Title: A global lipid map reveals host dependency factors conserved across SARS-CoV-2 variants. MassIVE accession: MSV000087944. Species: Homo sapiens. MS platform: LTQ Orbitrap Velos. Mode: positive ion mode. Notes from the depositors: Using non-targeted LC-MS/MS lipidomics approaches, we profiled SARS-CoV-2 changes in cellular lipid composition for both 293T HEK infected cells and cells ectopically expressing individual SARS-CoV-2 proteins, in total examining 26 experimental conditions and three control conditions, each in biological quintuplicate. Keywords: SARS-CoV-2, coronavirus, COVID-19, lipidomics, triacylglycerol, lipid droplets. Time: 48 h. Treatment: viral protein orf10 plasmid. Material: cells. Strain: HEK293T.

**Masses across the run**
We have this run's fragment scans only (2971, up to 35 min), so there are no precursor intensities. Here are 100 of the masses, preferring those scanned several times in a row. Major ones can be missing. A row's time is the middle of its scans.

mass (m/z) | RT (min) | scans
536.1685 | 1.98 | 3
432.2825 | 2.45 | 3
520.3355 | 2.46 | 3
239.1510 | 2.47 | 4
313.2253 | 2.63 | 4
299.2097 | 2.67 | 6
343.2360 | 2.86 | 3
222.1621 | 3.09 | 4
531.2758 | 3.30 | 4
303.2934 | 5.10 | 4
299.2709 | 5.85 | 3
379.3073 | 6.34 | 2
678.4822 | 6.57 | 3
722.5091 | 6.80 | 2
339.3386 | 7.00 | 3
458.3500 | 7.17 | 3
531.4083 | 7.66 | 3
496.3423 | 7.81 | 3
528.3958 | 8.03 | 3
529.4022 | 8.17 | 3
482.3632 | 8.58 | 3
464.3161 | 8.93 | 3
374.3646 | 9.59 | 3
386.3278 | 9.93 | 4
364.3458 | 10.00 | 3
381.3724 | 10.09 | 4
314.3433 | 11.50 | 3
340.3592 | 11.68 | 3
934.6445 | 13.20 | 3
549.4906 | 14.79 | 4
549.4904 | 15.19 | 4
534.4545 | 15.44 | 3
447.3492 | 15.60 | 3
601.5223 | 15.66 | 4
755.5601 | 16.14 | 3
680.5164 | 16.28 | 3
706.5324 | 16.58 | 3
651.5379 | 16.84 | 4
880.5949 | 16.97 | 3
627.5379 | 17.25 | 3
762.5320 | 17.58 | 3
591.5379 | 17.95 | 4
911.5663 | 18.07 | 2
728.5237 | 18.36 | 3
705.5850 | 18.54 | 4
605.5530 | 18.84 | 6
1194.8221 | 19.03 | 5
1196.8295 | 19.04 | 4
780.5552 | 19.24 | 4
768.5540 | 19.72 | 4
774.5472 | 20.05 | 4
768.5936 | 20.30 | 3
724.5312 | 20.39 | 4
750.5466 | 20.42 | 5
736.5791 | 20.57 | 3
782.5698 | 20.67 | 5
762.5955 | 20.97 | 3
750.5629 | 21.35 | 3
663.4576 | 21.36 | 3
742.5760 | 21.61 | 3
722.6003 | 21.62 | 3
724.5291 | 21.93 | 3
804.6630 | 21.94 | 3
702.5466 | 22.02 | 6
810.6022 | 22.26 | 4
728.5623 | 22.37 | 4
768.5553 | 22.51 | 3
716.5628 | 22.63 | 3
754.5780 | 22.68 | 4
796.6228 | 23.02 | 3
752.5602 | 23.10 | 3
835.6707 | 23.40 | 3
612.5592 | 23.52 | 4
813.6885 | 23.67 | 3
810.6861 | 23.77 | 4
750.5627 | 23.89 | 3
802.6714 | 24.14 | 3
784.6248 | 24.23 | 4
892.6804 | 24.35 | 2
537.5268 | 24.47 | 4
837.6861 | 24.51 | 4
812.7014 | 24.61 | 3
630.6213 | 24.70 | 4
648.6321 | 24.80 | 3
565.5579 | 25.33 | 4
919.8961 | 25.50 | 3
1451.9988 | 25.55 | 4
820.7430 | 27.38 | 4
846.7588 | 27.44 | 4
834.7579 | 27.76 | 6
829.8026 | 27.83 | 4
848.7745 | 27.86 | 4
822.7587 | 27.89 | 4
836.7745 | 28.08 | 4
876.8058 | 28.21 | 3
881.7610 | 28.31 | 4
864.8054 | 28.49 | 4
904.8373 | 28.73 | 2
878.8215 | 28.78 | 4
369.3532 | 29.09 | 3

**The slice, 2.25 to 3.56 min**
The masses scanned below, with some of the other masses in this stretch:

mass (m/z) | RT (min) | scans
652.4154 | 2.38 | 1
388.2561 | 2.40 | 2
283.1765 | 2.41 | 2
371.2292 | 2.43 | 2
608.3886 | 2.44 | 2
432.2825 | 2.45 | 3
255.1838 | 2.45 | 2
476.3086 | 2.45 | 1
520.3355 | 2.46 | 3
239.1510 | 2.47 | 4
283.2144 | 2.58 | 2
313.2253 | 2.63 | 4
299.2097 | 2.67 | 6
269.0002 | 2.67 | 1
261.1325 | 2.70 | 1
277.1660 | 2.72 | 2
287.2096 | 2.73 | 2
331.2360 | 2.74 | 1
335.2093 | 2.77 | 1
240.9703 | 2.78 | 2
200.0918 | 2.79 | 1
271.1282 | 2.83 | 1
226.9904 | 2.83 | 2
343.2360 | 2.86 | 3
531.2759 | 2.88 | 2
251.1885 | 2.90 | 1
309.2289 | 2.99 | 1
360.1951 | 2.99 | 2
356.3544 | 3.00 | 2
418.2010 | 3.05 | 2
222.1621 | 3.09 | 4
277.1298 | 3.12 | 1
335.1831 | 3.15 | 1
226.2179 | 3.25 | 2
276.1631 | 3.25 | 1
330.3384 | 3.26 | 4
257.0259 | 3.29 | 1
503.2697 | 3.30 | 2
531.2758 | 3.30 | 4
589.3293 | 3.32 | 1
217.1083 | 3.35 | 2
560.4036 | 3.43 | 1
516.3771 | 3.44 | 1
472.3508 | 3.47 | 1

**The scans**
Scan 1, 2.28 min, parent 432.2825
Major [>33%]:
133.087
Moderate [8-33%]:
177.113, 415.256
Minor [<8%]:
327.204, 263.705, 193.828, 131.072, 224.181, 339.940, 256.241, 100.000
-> Best structure, with high confidence: Nonaethylene glycol, OCCOCCOCCOCCOCCOCCOCCOCCOCCO (C18H38O10, [M+NH4]+). Likely class: Organooxygen compounds.
Peak formulas, by exact mass: 131.072 C6H11O3+; 133.087 C6H13O3+ (*CCOCCOCCO); 177.113 C8H17O4+ (*CCOCCOCCOCCO); 415.256 C18H39O10+ (NH3 lost)
Possible structures for C18H38O10 [M+NH4]+ (probability): 0.90 Nonaethylene glycol, OCCOCCOCCOCCOCCOCCOCCOCCOCCO; 0.10 other

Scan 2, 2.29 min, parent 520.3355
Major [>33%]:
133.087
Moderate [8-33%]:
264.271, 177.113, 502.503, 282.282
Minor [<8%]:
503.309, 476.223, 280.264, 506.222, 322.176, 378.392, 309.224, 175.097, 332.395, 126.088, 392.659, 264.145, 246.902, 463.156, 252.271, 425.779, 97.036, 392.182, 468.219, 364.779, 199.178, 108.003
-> The ion is C22H50NO12+. Likely class: Organooxygen compounds.
Peak formulas, by exact mass: 133.087 C6H13O3+; 177.113 C8H17O4+; 264.271 C18H34N+; 503.309 C22H47O12+ (NH3 lost)

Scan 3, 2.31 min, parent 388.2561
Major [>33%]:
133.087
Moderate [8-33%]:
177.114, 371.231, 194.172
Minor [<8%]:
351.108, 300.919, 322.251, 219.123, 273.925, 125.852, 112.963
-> [M+NH4]+ of C16H34O9, probably Octaethylene glycol, OCCOCCOCCOCCOCCOCCOCCOCCO. Likely class: Organooxygen compounds.
Peak formulas, by exact mass: 133.087 C6H13O3+ (*CCOCCOCCO); 177.114 C8H17O4+ (*CCOCCOCCOCCO)
Possible structures for C16H34O9 [M+NH4]+ (probability): 0.88 Octaethylene glycol, OCCOCCOCCOCCOCCOCCOCCOCCO; 0.12 other

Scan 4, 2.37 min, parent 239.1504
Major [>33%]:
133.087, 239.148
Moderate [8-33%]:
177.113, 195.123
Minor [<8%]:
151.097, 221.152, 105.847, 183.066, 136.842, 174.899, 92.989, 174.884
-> Best structure, with high confidence: pentaethylene glycol, OCCOCCOCCOCCOCCO (C10H22O6, [M+H]+). Likely class: Organooxygen compounds.
Peak formulas, by exact mass: 133.087 C6H13O3+ (*CCOCCOCCO); 151.097 C6H15O4+ (*OCCOCCOCCO); 177.113 C8H17O4+ (*CCOCCOCCOCCO); 195.123 C8H19O5+ (C2H4O lost); 239.148 precursor
Possible structures for C10H22O6 [M+H]+ (probability): 0.92 pentaethylene glycol, OCCOCCOCCOCCOCCO; 0.08 other

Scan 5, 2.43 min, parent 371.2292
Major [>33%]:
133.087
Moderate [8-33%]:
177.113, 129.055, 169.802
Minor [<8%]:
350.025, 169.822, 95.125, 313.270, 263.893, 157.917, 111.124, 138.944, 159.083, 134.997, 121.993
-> Comes out with scan 3, and together they fit one molecule, C16H34O9, as [M+NH4]+ there and [M+H]+ here. The ion is then C16H35O9+.
Peak formulas, by exact mass: 129.055 C6H9O3+; 133.087 C6H13O3+; 177.113 C8H17O4+

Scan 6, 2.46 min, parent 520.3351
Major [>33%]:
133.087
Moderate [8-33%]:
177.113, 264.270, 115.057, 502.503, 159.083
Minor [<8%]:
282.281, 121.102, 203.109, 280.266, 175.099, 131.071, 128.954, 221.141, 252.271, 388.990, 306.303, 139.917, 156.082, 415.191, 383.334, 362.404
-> The ion is C22H50NO12+. Likely class: Organooxygen compounds.
Peak formulas, by exact mass: 121.102 C9H13+; 133.087 C6H13O3+; 177.113 C8H17O4+; 264.270 C18H34N+; 282.281 C18H36NO+

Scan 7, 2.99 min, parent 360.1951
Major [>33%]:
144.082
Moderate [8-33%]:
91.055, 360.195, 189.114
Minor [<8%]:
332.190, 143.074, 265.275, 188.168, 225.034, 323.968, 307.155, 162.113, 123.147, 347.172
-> [M+H]+ of C20H21N7; best candidate, uncertain: c1ccc(Cn2cc(CNCc3cn(Cc4ccccc4)nn3)nn2)cc1.
Peak formulas, by exact mass: 91.055 C7H7+; 144.082 C10H10N+; 189.114 C10H13N4+; 360.195 precursor
Possible structures for C20H21N7 [M+H]+ (probability): 0.56 c1ccc(Cn2cc(CNCc3cn(Cc4ccccc4)nn3)nn2)cc1; 0.44 other

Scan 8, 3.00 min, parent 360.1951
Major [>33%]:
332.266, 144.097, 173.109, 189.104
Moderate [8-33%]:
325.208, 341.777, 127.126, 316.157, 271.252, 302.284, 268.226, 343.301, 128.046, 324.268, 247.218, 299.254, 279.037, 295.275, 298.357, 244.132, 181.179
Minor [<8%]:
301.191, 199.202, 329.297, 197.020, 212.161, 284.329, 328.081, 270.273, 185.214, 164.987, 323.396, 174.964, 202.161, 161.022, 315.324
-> The ion is C20H22N7+. A better scan would help confirm this. Some main peaks are unassigned, so the spectrum may be mixed.

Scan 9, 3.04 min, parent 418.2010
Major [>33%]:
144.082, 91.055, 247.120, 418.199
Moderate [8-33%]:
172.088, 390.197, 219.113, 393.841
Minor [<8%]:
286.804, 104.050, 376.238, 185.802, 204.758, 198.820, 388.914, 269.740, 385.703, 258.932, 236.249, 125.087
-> Low-mass fragments fit 172.088 C10H10N3+, 144.082 C10H10N+, 104.050 C7H6N+, 91.055 C7H7+. Often a marker: 91.055 (benzyl or tropylium); isomers are possible. No confident formula. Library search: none.

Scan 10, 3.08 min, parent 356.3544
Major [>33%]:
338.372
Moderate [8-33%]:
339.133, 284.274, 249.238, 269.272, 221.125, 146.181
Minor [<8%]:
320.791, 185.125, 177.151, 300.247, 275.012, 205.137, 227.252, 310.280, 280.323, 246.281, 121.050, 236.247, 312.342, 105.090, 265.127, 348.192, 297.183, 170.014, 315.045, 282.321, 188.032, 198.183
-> Best ion formula, uncertain: C22H46NO2+. Some main peaks are unassigned, so the spectrum may be mixed.

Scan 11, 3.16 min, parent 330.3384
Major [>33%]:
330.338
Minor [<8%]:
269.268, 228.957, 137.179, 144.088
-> Best ion formula, uncertain: C20H44NO2+.

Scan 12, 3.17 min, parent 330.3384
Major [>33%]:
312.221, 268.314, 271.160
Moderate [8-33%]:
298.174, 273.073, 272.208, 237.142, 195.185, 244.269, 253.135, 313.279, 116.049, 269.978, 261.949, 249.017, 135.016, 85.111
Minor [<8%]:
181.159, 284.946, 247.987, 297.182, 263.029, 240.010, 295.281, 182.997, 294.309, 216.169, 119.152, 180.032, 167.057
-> Best ion formula, uncertain: C20H44NO2+. Some main peaks are unassigned, so the spectrum may be mixed.

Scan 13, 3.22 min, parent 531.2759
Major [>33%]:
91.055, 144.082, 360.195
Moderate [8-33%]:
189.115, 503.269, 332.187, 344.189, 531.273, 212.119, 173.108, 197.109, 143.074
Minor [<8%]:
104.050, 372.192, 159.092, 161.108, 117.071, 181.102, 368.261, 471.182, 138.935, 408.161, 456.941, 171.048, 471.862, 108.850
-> [M+H]+ of C30H30N10; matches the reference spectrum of c1ccc(Cn2cc(CN(Cc3cn(Cc4ccccc4)nn3)Cc3cn(Cc4ccccc4)nn3)nn2)cc1.
Peak formulas, by exact mass: 91.055 C7H7+ benzyl/tropylium; 117.071 C9H9+; 144.082 C10H10N+; 161.108 C10H13N2+; 173.108 C11H13N2+; 189.115 C10H13N4+; 197.109 C13H13N2+; 212.119 C13H14N3+; 344.189 C21H22N5+; 360.195 C20H22N7+ (*N(Cc1cn(Cc2ccccc2)nn1)Cc1cn(Cc2ccccc2)nn1); 531.273 precursor

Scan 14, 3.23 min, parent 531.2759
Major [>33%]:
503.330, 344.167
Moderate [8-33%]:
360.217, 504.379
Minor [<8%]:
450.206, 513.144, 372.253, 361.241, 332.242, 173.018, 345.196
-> The ion is C30H31N10+. A better scan would help confirm this. Some main peaks are unassigned, so the spectrum may be mixed.

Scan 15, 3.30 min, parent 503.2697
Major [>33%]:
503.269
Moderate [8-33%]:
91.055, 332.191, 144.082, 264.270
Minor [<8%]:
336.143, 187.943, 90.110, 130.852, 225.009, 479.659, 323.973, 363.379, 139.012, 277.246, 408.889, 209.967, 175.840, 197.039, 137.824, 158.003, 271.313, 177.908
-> Low-mass fragments fit 144.082 C10H10N+, 91.055 C7H7+. Often a marker: 91.055 (benzyl or tropylium); isomers are possible. No confident formula. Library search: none.

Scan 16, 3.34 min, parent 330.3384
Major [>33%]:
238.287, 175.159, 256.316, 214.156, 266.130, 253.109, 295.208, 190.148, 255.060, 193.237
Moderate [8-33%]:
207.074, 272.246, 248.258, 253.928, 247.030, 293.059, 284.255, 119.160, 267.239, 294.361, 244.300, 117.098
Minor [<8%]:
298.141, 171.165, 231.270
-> Best ion formula, uncertain: C20H44NO2+. Some main peaks are unassigned, so the spectrum may be mixed.

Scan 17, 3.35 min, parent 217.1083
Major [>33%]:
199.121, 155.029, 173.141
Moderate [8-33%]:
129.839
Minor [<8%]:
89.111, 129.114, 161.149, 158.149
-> Low-mass fragments fit 129.114 C5H13N4+. No confident formula. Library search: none.

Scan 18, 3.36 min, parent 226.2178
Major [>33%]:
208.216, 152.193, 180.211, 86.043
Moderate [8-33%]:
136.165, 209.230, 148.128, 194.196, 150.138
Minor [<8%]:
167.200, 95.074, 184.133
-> Best ion formula, uncertain: C14H28NO+. Another ion of the same compound would help confirm this. Some main peaks are unassigned, so the spectrum may be mixed.

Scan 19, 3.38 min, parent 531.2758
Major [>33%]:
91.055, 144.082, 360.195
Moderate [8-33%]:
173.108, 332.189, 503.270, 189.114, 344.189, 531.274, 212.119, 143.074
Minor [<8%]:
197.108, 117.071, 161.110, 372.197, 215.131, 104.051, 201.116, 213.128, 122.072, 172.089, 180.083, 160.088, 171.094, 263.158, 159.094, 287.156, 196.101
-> Level 2: C30H30N10 | [M+H]+ | c1ccc(Cn2cc(CN(Cc3cn(Cc4ccccc4)nn3)Cc3cn(Cc4ccccc4)nn3)nn2)cc1.
Peak formulas, by exact mass: 91.055 C7H7+ benzyl/tropylium; 104.051 C7H6N+; 117.071 C9H9+; 122.072 C6H8N3+; 144.082 C10H10N+; 160.088 C9H10N3+ (*c1cn(Cc2ccccc2)nn1); 171.094 C11H11N2+; 173.108 C11H13N2+; 189.114 C10H13N4+; 197.108 C13H13N2+; 212.119 C13H14N3+; 215.131 C12H15N4+; 287.156 C20H19N2+; 332.189 C20H22N5+; 344.189 C21H22N5+; 360.195 C20H22N7+ (*N(Cc1cn(Cc2ccccc2)nn1)Cc1cn(Cc2ccccc2)nn1); 531.274 precursor

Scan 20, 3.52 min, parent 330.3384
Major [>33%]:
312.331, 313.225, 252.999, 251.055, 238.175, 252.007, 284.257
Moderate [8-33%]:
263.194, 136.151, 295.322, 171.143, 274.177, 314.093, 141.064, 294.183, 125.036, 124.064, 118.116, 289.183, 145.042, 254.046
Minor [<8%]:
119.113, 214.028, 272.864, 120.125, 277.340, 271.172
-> Best ion formula, uncertain: C20H44NO2+. Some main peaks are unassigned, so the spectrum may be mixed.

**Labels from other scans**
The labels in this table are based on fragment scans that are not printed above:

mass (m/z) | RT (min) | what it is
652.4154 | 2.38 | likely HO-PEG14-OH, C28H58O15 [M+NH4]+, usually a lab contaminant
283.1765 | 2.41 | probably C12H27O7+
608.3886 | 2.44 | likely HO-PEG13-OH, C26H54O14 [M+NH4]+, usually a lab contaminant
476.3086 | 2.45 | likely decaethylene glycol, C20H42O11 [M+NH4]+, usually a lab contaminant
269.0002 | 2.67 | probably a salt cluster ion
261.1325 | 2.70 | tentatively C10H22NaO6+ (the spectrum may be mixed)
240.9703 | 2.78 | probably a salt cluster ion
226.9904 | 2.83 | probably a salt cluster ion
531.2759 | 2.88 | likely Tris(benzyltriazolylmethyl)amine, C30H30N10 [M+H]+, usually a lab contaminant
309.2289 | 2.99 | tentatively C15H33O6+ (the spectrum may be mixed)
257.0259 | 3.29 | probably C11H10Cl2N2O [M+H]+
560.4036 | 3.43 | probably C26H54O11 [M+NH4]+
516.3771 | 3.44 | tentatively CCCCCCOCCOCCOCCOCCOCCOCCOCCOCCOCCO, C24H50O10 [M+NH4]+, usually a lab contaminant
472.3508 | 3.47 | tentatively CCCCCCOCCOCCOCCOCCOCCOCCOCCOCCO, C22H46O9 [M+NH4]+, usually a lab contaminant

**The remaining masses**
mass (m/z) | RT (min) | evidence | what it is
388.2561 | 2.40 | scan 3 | likely Octaethylene glycol, C16H34O9 [M+NH4]+, usually a lab contaminant
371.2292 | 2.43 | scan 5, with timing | probably [M+H]+ of the molecule that gives 388.2561 (likely Octaethylene glycol), usually a lab contaminant
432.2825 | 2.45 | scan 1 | Nonaethylene glycol, C18H38O10 [M+NH4]+, usually a lab contaminant
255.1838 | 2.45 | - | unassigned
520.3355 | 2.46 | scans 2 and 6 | C22H50NO12+
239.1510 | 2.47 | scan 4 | pentaethylene glycol, C10H22O6 [M+H]+, usually a lab contaminant
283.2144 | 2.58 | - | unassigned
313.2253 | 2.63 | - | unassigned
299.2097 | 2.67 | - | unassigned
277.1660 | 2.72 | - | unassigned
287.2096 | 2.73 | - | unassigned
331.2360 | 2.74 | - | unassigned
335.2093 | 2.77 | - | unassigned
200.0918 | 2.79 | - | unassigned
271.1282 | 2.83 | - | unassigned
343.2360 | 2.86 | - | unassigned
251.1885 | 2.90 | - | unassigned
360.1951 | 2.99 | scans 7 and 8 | tentatively c1ccc(Cn2cc(CNCc3cn(Cc4ccccc4)nn3)nn2)cc1, C20H21N7 [M+H]+
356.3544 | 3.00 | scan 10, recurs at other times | tentatively C22H46NO2+ (the spectrum may be mixed) (perhaps background, or a peak's tail)
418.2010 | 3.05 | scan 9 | unassigned
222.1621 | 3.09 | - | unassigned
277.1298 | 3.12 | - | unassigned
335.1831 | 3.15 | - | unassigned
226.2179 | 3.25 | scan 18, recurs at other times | tentatively C14H28NO+ (the spectrum may be mixed) (perhaps background, or a peak's tail)
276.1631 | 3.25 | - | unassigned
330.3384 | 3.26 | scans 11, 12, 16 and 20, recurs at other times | tentatively C20H44NO2+ (perhaps background, or a peak's tail)
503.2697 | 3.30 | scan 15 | unassigned
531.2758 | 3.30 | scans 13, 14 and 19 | putatively c1ccc(Cn2cc(CN(Cc3cn(Cc4ccccc4)nn3)Cc3cn(Cc4ccccc4)nn3)nn2)cc1, C30H30N10 [M+H]+, usually a lab contaminant
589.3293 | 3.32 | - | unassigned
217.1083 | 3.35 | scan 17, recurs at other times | unassigned (perhaps background, or a peak's tail)

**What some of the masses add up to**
- At 2.40 min, 2 masses probably come from one molecule, likely Octaethylene glycol (C16H34O9), usually a lab contaminant: 388.2561 [M+NH4]+ and 371.2292 [M+H]+.